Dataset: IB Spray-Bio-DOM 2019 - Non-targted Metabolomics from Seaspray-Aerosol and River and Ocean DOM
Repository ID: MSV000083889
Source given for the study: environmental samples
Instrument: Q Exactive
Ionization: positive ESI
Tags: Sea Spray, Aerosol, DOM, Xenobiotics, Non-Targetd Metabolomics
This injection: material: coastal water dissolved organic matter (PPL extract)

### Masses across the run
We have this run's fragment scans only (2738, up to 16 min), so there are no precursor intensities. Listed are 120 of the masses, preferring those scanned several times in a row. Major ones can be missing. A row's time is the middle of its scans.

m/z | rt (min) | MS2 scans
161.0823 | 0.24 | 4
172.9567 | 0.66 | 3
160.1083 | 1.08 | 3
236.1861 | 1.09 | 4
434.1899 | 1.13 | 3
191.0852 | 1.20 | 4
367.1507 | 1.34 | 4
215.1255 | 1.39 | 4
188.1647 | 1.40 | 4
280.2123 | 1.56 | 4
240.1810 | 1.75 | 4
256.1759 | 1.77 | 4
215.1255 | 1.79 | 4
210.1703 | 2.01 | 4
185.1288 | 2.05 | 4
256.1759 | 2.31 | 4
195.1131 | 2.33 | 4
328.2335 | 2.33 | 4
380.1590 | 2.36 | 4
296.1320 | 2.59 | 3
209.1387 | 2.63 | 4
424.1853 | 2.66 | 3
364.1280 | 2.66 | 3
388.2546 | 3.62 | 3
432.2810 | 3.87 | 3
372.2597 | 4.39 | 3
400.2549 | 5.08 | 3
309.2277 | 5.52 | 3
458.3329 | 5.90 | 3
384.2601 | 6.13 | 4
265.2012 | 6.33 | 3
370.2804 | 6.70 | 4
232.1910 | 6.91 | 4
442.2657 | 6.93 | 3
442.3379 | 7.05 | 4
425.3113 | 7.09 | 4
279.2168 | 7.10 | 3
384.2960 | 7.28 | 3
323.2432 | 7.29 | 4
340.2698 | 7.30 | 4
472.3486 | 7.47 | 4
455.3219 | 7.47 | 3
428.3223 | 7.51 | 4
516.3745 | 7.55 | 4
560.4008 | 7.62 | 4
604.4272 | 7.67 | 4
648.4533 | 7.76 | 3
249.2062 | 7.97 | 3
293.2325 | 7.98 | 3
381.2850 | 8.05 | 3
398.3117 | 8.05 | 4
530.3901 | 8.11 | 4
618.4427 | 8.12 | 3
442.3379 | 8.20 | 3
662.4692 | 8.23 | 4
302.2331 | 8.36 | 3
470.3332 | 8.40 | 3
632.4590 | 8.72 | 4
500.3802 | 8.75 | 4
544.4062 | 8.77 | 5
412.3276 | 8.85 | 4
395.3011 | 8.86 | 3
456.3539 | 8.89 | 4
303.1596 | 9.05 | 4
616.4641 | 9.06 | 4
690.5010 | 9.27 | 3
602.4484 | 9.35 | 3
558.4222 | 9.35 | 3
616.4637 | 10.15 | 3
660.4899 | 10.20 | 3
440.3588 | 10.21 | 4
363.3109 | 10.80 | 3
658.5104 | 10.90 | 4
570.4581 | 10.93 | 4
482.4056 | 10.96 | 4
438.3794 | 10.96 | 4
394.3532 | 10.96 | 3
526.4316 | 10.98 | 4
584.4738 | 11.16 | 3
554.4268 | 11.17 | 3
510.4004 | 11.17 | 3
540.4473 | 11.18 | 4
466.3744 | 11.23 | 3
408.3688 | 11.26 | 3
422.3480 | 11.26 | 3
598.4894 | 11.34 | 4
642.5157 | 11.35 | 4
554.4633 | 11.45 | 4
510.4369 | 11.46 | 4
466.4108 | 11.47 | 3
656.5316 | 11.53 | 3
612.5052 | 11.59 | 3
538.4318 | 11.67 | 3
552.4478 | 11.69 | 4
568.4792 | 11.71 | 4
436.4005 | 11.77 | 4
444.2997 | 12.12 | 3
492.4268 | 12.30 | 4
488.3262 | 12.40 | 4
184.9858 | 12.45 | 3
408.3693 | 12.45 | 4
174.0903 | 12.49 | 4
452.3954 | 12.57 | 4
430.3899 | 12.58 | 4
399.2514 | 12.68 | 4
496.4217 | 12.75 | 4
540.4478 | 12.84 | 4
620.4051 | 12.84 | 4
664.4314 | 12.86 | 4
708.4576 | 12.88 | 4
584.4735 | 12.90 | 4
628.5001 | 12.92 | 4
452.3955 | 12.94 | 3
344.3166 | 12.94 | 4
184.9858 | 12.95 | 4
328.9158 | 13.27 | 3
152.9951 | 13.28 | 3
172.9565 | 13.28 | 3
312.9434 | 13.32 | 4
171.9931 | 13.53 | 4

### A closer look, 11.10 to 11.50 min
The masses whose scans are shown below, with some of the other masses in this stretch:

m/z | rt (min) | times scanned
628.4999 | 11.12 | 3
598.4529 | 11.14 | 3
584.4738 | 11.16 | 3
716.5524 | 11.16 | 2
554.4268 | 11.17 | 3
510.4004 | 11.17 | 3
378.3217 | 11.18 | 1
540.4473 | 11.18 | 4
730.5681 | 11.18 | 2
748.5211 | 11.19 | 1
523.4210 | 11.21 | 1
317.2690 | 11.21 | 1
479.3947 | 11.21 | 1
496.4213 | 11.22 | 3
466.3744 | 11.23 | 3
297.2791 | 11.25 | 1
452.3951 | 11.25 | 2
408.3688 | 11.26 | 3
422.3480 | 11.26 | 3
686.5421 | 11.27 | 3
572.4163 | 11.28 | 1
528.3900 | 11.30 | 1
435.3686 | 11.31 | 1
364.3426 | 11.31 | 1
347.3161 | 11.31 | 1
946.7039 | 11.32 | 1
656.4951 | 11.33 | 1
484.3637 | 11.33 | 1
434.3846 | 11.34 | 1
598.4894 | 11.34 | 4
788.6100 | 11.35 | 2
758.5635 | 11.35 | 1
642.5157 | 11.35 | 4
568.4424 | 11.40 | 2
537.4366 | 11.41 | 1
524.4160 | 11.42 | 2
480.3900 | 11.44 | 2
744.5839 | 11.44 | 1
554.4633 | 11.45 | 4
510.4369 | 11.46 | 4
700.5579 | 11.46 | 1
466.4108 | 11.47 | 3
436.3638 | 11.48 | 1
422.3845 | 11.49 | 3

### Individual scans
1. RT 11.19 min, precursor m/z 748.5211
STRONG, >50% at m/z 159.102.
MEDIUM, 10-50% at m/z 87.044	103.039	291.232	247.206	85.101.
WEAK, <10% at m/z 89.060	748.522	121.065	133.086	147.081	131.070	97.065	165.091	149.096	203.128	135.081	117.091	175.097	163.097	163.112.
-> Best ion formula, uncertain: C39H74NO12+. Estimated probability 0.69. Likely class: Phenol ethers.
Annotated peaks: 748.522 = C39H74NO12+ (precursor); 291.232 = C19H31O2+; 247.206 = C17H27O+; 165.091 = C10H13O2+; 159.102 = C8H15O3+; 147.081 = C10H11O+; 131.070 = C6H11O3+; 121.065 = C8H9O+; 103.039 = C4H7O3+; 97.065 = C6H9O+; 89.060 = C4H9O2+; 87.044 = C4H7O2+; 85.101 = C6H13+

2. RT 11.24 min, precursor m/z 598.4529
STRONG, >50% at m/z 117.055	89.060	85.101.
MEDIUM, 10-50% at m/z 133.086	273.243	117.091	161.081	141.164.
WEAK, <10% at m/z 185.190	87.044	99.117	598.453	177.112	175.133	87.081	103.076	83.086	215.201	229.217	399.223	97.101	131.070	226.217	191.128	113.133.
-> [M+NH4]+ of C30H60O10; a weak lead is CCCCCCCCCCCCCOCCOCCOCCOCCOCCOCCOCCOCC(=O)OC or something close to it. Estimated probability 0.59. Likely class: Carboxylic acids and derivatives.
Annotated peaks: 598.453 = C30H64NO10+ (precursor); 399.223 = C17H35O10+; 273.243 = C16H33O3+; 229.217 = C14H29O2+; 215.201 = C13H27O2+; 185.190 = C12H25O+; 177.112 = C8H17O4+; 175.133 = C9H19O3+; 161.081 = C7H13O4+; 141.164 = C10H21+; 117.091 = C6H13O2+; 117.055 = C5H9O3+; 103.076 = C5H11O2+; 99.117 = C7H15+; 89.060 = C4H9O2+; 87.081 = C5H11O+; 87.044 = C4H7O2+; 85.101 = C6H13+; 83.086 = C6H11+

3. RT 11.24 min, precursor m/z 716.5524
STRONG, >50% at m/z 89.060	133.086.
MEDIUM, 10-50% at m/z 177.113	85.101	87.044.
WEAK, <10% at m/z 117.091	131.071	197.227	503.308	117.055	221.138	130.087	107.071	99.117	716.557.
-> C36H78NO12+; most likely C36H74O12 as [M+NH4]+. No structure assigned. Estimated probability 0.75. Likely class: Organooxygen compounds.
Annotated peaks: 716.557 = C36H78NO12+ (precursor); 197.227 = C14H29+; 177.113 = C8H17O4+; 131.071 = C6H11O3+; 117.091 = C6H13O2+; 89.060 = C4H9O2+; 87.044 = C4H7O2+; 85.101 = C6H13+
Candidates for C36H74O12 [M+NH4]+, with the chance of each: CCCCCCCCCCCCCCOCCOCCOCCOCCOCCOCCOCCOCCOCCOCCOCCO, p=46%; other, p=54%

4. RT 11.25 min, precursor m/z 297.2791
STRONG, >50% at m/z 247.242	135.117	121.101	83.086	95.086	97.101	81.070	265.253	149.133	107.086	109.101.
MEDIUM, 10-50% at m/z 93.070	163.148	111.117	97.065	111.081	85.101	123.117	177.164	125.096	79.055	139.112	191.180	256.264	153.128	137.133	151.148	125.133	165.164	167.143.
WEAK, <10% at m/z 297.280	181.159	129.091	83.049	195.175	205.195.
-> C19H37O2+; most likely C19H36O2 as [M+H]+. No structure assigned. Estimated probability 0.84. Likely class: Fatty Acyls.
Annotated peaks: 297.280 = C19H37O2+ (precursor); 265.253 = C18H33O+; 247.242 = C18H31+; 195.175 = C13H23O+; 181.159 = C12H21O+; 167.143 = C11H19O+; 165.164 = C12H21+; 163.148 = C12H19+; 153.128 = C10H17O+; 151.148 = C11H19+; 149.133 = C11H17+; 139.112 = C9H15O+; 137.133 = C10H17+; 135.117 = C10H15+; 129.091 = C7H13O2+; 125.133 = C9H17+; 125.096 = C8H13O+; 123.117 = C9H15+; 121.101 = C9H13+; 111.117 = C8H15+; 111.081 = C7H11O+; 109.101 = C8H13+; 107.086 = C8H11+; 97.101 = C7H13+; 97.065 = C6H9O+; 95.086 = C7H11+; 93.070 = C7H9+; 85.101 = C6H13+; 83.086 = C6H11+; 83.049 = C5H7O+; 81.070 = C6H9+; 79.055 = C6H7+

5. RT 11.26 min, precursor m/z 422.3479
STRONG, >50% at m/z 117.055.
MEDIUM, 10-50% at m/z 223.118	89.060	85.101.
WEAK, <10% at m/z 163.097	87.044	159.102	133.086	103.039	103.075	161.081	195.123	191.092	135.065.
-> [M+NH4]+ of C22H44O6; a weak lead is methyl 2-[2-[2-(2-tridecoxyethoxy)ethoxy]ethoxy]acetate, CCCCCCCCCCCCCOCCOCCOCCOCC(=O)OC or something close to it. Estimated probability 0.62. Likely class: Carboxylic acids and derivatives.
Annotated peaks: 223.118 = C9H19O6+; 163.097 = C7H15O4+; 159.102 = C8H15O3+; 117.055 = C5H9O3+; 87.044 = C4H7O2+; 85.101 = C6H13+

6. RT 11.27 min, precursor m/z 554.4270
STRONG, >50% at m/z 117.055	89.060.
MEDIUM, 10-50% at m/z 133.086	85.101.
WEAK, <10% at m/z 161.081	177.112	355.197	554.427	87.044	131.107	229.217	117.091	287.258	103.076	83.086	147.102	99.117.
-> [M+NH4]+ of C28H56O9; a weak lead is CCCCCCCCCCCCCOCCOCCOCCOCCOCCOCCOCC(=O)OC or something close to it. Estimated probability 0.64. Likely class: Carboxylic acids and derivatives.
Annotated peaks: 554.427 = C28H60NO9+ (precursor); 355.197 = C15H31O9+; 229.217 = C14H29O2+; 177.112 = C8H17O4+; 161.081 = C7H13O4+; 131.107 = C7H15O2+; 117.091 = C6H13O2+; 117.055 = C5H9O3+; 89.060 = C4H9O2+; 87.044 = C4H7O2+; 85.101 = C6H13+

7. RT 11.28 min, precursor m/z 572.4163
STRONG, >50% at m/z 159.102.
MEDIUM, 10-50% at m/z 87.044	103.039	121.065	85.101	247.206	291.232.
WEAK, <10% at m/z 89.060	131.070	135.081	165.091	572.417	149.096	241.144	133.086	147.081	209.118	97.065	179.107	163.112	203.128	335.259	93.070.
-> [M+NH4]+ of C31H54O8; a weak lead is CCCCCCCCCc1ccc(OCCOCCOCCOCCOCCOCC(=O)OC(C)(C)C)cc1 or something close to it. Estimated probability 0.50.
Annotated peaks: 572.417 = C31H58NO8+ (precursor); 291.232 = C19H31O2+; 247.206 = C17H27O+; 241.144 = C13H21O4+; 209.118 = C12H17O3+; 165.091 = C10H13O2+; 159.102 = C8H15O3+; 149.096 = C10H13O+; 147.081 = C10H11O+; 135.081 = C9H11O+; 131.070 = C6H11O3+; 121.065 = C8H9O+; 103.039 = C4H7O3+; 87.044 = C4H7O2+; 85.101 = C6H13+

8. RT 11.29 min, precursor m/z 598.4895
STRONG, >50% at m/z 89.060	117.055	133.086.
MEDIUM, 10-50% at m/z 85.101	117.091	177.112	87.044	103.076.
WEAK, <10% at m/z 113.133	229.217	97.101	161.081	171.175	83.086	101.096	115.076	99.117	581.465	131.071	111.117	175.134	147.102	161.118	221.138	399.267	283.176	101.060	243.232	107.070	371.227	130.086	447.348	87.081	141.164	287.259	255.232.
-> [M+NH4]+ of C31H64O9; a weak lead is CCCCCCCCCCCCCCCOCCOCCOCCOCCOCCOCCOCCOCCO or something close to it. Estimated probability 0.51. Likely class: Organooxygen compounds.
Annotated peaks: 229.217 = C14H29O2+; 171.175 = C11H23O+; 161.081 = C7H13O4+; 117.091 = C6H13O2+; 117.055 = C5H9O3+; 115.076 = C6H11O2+; 113.133 = C8H17+; 103.076 = C5H11O2+; 101.096 = C6H13O+; 97.101 = C7H13+; 87.044 = C4H7O2+; 85.101 = C6H13+; 83.086 = C6H11+

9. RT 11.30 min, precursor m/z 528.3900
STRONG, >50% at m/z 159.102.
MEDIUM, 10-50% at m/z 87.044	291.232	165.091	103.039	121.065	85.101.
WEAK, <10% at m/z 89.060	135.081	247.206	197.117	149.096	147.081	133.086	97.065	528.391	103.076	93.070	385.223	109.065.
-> C29H54NO7+; most likely C29H50O7 as [M+NH4]+. No structure assigned. Estimated probability 0.86.
Annotated peaks: 528.391 = C29H54NO7+ (precursor); 291.232 = C19H31O2+; 247.206 = C17H27O+; 197.117 = C11H17O3+; 165.091 = C10H13O2+; 159.102 = C8H15O3+; 149.096 = C10H13O+; 147.081 = C10H11O+; 135.081 = C9H11O+; 121.065 = C8H9O+; 103.039 = C4H7O3+; 87.044 = C4H7O2+; 85.101 = C6H13+

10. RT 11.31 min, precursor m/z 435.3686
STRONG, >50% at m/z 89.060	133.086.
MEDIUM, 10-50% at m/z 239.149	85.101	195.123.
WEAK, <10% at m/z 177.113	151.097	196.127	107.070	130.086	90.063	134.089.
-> [M+H]+ of C24H50O6; a weak lead is CCCCCCCCCCCCCCOCCOCCOCCOCCOCCO or something close to it. Estimated probability 0.57. Likely class: Organooxygen compounds.
Annotated peaks: 239.149 = C10H23O6+; 195.123 = C8H19O5+; 151.097 = C6H15O4+; 107.070 = C4H11O3+; 85.101 = C6H13+

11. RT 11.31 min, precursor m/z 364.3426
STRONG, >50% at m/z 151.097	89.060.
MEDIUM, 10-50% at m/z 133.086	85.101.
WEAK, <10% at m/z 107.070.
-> [M+NH4]+ of C20H42O4; a weak lead is 2-[2-(2-tetradecoxyethoxy)ethoxy]ethanol, CCCCCCCCCCCCCCOCCOCCOCCO or something close to it. Estimated probability 0.53. Likely class: Organooxygen compounds.
Annotated peaks: 151.097 = C6H15O4+; 107.070 = C4H11O3+; 85.101 = C6H13+
Candidates for C20H42O4 [M+NH4]+, with the chance of each: 2-[2-(2-tetradecoxyethoxy)ethoxy]ethanol, CCCCCCCCCCCCCCOCCOCCOCCO, p=45%; other, p=55%

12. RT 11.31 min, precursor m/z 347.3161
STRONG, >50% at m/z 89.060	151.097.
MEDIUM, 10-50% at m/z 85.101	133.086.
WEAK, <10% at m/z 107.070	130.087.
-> Elutes with scan 11, and the two masses fit one molecule, C20H42O4, as [M+NH4]+ there and [M+H]+ here. [M+H]+ of C20H42O4; probably 2-[2-(2-tetradecoxyethoxy)ethoxy]ethanol, CCCCCCCCCCCCCCOCCOCCOCCO or a near isomer. Estimated probability 0.72. Likely class: Organooxygen compounds.
Annotated peaks: 151.097 = C6H15O4+; 107.070 = C4H11O3+; 85.101 = C6H13+

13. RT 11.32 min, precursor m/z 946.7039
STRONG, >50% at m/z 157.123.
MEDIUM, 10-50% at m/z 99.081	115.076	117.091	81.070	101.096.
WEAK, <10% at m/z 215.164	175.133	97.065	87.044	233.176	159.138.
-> Best ion formula, uncertain: C48H100NO16+. Estimated probability 0.57.
Annotated peaks: 215.164 = C12H23O3+; 175.133 = C9H19O3+; 157.123 = C9H17O2+; 117.091 = C6H13O2+; 115.076 = C6H11O2+; 101.096 = C6H13O+; 99.081 = C6H11O+; 97.065 = C6H9O+; 81.070 = C6H9+
Candidates for C48H96O16 [M+NH4]+, with the chance of each: C=CCOCC(C)OCC(C)OCC(C)OCC(C)OCC(C)OCC(C)OCC(C)OCC(C)OCC(C)OCC(C)OCC(C)OCC(C)OCC(C)OCC(C)OCC(C)O (in silico), p=10%; C=CCOC(C)COC(C)COC(C)COC(C)COC(C)COC(C)COC(C)COC(C)COC(C)COC(C)COC(C)COC(C)COC(C)COC(C)COC(C)CO (in silico), p=4%; other, p=86%

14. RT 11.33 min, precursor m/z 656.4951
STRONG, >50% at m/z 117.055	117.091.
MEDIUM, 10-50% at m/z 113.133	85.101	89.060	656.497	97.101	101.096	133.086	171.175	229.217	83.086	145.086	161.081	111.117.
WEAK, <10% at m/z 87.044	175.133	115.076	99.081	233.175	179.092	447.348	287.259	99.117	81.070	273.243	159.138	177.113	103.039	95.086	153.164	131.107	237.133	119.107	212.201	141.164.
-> C33H70NO11+; most likely C33H66O11 as [M+NH4]+. No structure assigned. A better scan would help confirm this. Estimated probability 0.88.
Annotated peaks: 656.497 = C33H70NO11+ (precursor); 287.259 = C17H35O3+; 273.243 = C16H33O3+; 233.175 = C12H25O4+; 229.217 = C14H29O2+; 179.092 = C7H15O5+; 175.133 = C9H19O3+; 171.175 = C11H23O+; 161.081 = C7H13O4+; 145.086 = C7H13O3+; 117.091 = C6H13O2+; 117.055 = C5H9O3+; 115.076 = C6H11O2+; 113.133 = C8H17+; 111.117 = C8H15+; 101.096 = C6H13O+; 99.117 = C7H15+; 99.081 = C6H11O+; 97.101 = C7H13+; 89.060 = C4H9O2+; 87.044 = C4H7O2+; 85.101 = C6H13+; 83.086 = C6H11+; 81.070 = C6H9+

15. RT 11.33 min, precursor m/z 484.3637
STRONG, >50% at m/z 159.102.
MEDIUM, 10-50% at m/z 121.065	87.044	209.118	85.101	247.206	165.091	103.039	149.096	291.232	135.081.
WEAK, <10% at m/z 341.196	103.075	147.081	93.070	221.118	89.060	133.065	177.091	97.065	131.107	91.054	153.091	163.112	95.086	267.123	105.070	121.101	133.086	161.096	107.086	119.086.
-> C27H50NO6+; most likely C27H46O6 as [M+NH4]+. No structure assigned. Estimated probability 0.86.
Annotated peaks: 341.196 = C18H29O6+; 291.232 = C19H31O2+; 247.206 = C17H27O+; 221.118 = C13H17O3+; 209.118 = C12H17O3+; 177.091 = C11H13O2+; 165.091 = C10H13O2+; 159.102 = C8H15O3+; 149.096 = C10H13O+; 147.081 = C10H11O+; 135.081 = C9H11O+; 133.065 = C9H9O+; 121.065 = C8H9O+; 103.075 = C5H11O2+; 103.039 = C4H7O3+; 97.065 = C6H9O+; 93.070 = C7H9+; 87.044 = C4H7O2+; 85.101 = C6H13+

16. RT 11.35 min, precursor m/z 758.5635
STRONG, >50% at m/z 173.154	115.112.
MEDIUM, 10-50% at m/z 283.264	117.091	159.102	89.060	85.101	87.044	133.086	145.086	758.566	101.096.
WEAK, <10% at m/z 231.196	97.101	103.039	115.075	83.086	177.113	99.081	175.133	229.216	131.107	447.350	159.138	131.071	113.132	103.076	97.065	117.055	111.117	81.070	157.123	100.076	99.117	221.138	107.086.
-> C38H80NO13+; most likely C38H76O13 as [M+NH4]+. No structure assigned. A better scan would help confirm this. Estimated probability 0.88.
Annotated peaks: 758.566 = C38H80NO13+ (precursor); 283.264 = C18H35O2+; 231.196 = C13H27O3+; 229.216 = C14H29O2+; 177.113 = C8H17O4+; 175.133 = C9H19O3+; 173.154 = C10H21O2+; 159.102 = C8H15O3+; 145.086 = C7H13O3+; 131.107 = C7H15O2+; 117.091 = C6H13O2+; 115.112 = C7H15O+; 115.075 = C6H11O2+; 103.039 = C4H7O3+; 101.096 = C6H13O+; 99.081 = C6H11O+; 97.101 = C7H13+; 89.060 = C4H9O2+; 87.044 = C4H7O2+; 85.101 = C6H13+; 83.086 = C6H11+
Candidates for C38H76O13 [M+NH4]+, with the chance of each: CCCCCCCCCCCCCCCC(=O)OCCOCCOCCOCCOCCOCCOCCOCCOCCOCCOCCO, p=30%; other, p=70%

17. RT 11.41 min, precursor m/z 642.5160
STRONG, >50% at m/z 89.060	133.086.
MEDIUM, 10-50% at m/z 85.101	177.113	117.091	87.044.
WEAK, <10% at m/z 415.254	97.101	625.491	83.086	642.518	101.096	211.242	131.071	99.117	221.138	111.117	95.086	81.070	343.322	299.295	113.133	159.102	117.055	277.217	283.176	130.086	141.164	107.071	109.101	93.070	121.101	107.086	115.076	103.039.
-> [M+NH4]+ of C33H68O10; a weak lead is CCCCCCCCCCCCCCCOCCOCCOCCOCCOCCOCCOCCOCCOCCO or something close to it. Estimated probability 0.50. Likely class: Organooxygen compounds.
Annotated peaks: 642.518 = C33H72NO10+ (precursor); 625.491 = C33H69O10+; 415.254 = C18H39O10+; 177.113 = C8H17O4+; 117.091 = C6H13O2+; 97.101 = C7H13+; 89.060 = C4H9O2+; 87.044 = C4H7O2+; 85.101 = C6H13+; 83.086 = C6H11+

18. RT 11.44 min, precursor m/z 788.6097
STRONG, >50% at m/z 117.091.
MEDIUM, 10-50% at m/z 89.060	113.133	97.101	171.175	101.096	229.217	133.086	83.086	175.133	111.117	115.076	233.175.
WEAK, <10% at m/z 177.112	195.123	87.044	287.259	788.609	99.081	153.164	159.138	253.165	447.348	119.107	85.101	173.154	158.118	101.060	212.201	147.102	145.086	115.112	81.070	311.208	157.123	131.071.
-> C40H86NO13+; most likely C40H82O13 as [M+NH4]+. No structure assigned. Estimated probability 0.82.
Annotated peaks: 788.609 = C40H86NO13+ (precursor); 287.259 = C17H35O3+; 253.165 = C11H25O6+; 233.175 = C12H25O4+; 229.217 = C14H29O2+; 195.123 = C8H19O5+; 177.112 = C8H17O4+; 175.133 = C9H19O3+; 173.154 = C10H21O2+; 171.175 = C11H23O+; 159.138 = C9H19O2+; 153.164 = C11H21+; 119.107 = C6H15O2+; 117.091 = C6H13O2+; 115.076 = C6H11O2+; 113.133 = C8H17+; 111.117 = C8H15+; 101.096 = C6H13O+; 99.081 = C6H11O+; 97.101 = C7H13+; 89.060 = C4H9O2+; 87.044 = C4H7O2+; 85.101 = C6H13+; 83.086 = C6H11+
Candidates for C40H82O13 [M+NH4]+, with the chance of each: CCCCCCCCOCC(C)OCC(C)OCC(C)OCC(C)OCC(C)OCC(C)OCC(C)OCC(C)OCCOCCOCCOCCO (in silico), p=10%; other, p=90%

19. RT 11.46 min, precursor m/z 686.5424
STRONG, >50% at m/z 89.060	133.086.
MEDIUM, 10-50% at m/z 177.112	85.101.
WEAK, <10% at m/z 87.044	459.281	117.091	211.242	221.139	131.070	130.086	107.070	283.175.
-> C35H76NO11+; most likely C35H72O11 as [M+NH4]+. No structure assigned. A better scan would help confirm this. Estimated probability 0.86.
Annotated peaks: 459.281 = C20H43O11+; 177.112 = C8H17O4+; 117.091 = C6H13O2+; 89.060 = C4H9O2+; 87.044 = C4H7O2+; 85.101 = C6H13+
Candidates for C35H72O11 [M+NH4]+, with the chance of each: CCCCCCCCCCCCCCCOCCOCCOCCOCCOCCOCCOCCOCCOCCOCCO, p=27%; CCCCCCCCCCCCCC(C)OCCOCCOCCOCCOCCOCCOCCOCCOCCOCCO (in silico), p=3%; other, p=70%

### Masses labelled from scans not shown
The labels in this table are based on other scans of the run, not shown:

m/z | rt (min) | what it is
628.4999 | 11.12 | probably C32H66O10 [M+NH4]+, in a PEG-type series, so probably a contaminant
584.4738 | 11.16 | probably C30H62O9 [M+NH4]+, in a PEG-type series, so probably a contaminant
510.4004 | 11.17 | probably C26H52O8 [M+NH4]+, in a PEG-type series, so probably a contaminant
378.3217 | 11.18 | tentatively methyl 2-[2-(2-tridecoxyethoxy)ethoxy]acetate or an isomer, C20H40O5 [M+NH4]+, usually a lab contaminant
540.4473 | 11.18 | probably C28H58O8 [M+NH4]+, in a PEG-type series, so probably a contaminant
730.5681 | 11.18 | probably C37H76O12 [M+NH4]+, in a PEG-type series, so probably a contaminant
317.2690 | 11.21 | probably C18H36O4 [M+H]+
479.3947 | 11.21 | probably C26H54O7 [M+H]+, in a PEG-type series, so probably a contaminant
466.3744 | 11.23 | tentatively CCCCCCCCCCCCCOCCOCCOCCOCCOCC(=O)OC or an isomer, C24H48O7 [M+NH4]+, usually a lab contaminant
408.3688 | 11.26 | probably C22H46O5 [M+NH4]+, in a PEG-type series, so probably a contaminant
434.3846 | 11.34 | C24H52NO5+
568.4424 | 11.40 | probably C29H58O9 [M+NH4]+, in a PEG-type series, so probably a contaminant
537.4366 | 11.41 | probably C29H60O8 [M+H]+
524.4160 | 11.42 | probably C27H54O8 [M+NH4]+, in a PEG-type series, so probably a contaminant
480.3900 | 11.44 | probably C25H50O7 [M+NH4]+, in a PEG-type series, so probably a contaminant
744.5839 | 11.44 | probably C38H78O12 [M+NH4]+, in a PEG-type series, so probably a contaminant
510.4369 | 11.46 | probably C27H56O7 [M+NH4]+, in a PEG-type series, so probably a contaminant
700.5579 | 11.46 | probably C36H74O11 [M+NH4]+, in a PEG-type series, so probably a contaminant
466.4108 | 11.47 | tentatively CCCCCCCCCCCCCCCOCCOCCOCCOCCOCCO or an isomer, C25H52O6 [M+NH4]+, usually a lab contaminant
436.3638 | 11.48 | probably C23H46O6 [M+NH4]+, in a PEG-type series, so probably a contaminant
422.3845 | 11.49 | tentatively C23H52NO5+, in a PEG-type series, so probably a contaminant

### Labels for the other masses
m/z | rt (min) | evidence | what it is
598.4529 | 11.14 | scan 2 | tentatively CCCCCCCCCCCCCOCCOCCOCCOCCOCCOCCOCCOCC(=O)OC or an isomer, C30H60O10 [M+NH4]+, usually a lab contaminant
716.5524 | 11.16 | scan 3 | probably C36H74O12 [M+NH4]+, in a PEG-type series, so probably a contaminant
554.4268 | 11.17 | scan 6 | tentatively CCCCCCCCCCCCCOCCOCCOCCOCCOCCOCCOCC(=O)OC or an isomer, C28H56O9 [M+NH4]+, usually a lab contaminant
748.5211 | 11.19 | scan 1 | tentatively C39H74NO12+
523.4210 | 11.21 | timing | probably [M+H]+ of the molecule that gives 540.4473 (C28H58O8), in a PEG-type series, so probably a contaminant
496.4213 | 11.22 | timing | probably [M+NH4]+ of the molecule that gives 479.3947 (C26H54O7), in a PEG-type series, so probably a contaminant
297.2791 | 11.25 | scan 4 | probably C19H36O2 [M+H]+
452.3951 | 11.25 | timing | probably [M+NH4]+ of the molecule that gives 435.3686 (tentatively CCCCCCCCCCCCCCOCCOCCOCCOCCOCCO or an isomer), usually a lab contaminant
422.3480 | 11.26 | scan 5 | tentatively methyl 2-[2-[2-(2-tridecoxyethoxy)ethoxy]ethoxy]acetate or an isomer, C22H44O6 [M+NH4]+, usually a lab contaminant
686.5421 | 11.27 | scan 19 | probably C35H72O11 [M+NH4]+, in a PEG-type series, so probably a contaminant
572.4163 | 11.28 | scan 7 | tentatively CCCCCCCCCc1ccc(OCCOCCOCCOCCOCCOCC(=O)OC(C)(C)C)cc1 or an isomer, C31H54O8 [M+NH4]+, usually a lab contaminant
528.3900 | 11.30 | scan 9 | probably C29H50O7 [M+NH4]+
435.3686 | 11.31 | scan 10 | tentatively CCCCCCCCCCCCCCOCCOCCOCCOCCOCCO or an isomer, C24H50O6 [M+H]+, usually a lab contaminant
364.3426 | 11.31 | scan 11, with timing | probably [M+NH4]+ of the molecule that gives 347.3161 (likely 2-[2-(2-tetradecoxyethoxy)ethoxy]ethanol or an isomer), usually a lab contaminant
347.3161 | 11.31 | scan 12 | likely 2-[2-(2-tetradecoxyethoxy)ethoxy]ethanol or an isomer, C20H42O4 [M+H]+, usually a lab contaminant
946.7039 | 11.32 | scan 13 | tentatively C48H100NO16+
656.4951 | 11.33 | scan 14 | probably C33H66O11 [M+NH4]+, in a PEG-type series, so probably a contaminant
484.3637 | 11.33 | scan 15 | probably C27H46O6 [M+NH4]+
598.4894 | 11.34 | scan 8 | tentatively CCCCCCCCCCCCCCCOCCOCCOCCOCCOCCOCCOCCOCCO or an isomer, C31H64O9 [M+NH4]+, usually a lab contaminant
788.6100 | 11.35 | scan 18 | probably C40H82O13 [M+NH4]+, in a PEG-type series, so probably a contaminant
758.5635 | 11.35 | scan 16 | probably C38H76O13 [M+NH4]+
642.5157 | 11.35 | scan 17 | tentatively CCCCCCCCCCCCCCCOCCOCCOCCOCCOCCOCCOCCOCCOCCO or an isomer, C33H68O10 [M+NH4]+, usually a lab contaminant
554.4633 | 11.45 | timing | probably [M+NH4]+ of the molecule that gives 537.4366 (C29H60O8)

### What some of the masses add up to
- At 11.18 min, 2 masses probably come from one molecule, C28H58O8, in a PEG-type series, so probably a contaminant: 540.4473 [M+NH4]+ and 523.4210 [M+H]+.
- At 11.21 min, 2 masses probably come from one molecule, C26H54O7, in a PEG-type series, so probably a contaminant: 479.3947 [M+H]+ and 496.4213 [M+NH4]+.
- At 11.31 min, 2 masses probably come from one molecule, tentatively CCCCCCCCCCCCCCOCCOCCOCCOCCOCCO or an isomer (C24H50O6), usually a lab contaminant: 435.3686 [M+H]+ and 452.3951 [M+NH4]+.
- At 11.31 min, 2 masses probably come from one molecule, likely 2-[2-(2-tetradecoxyethoxy)ethoxy]ethanol or an isomer (C20H42O4), usually a lab contaminant: 347.3161 [M+H]+ and 364.3426 [M+NH4]+.
- At 11.41 min, 2 masses probably come from one molecule, C29H60O8: 537.4366 [M+H]+ and 554.4633 [M+NH4]+.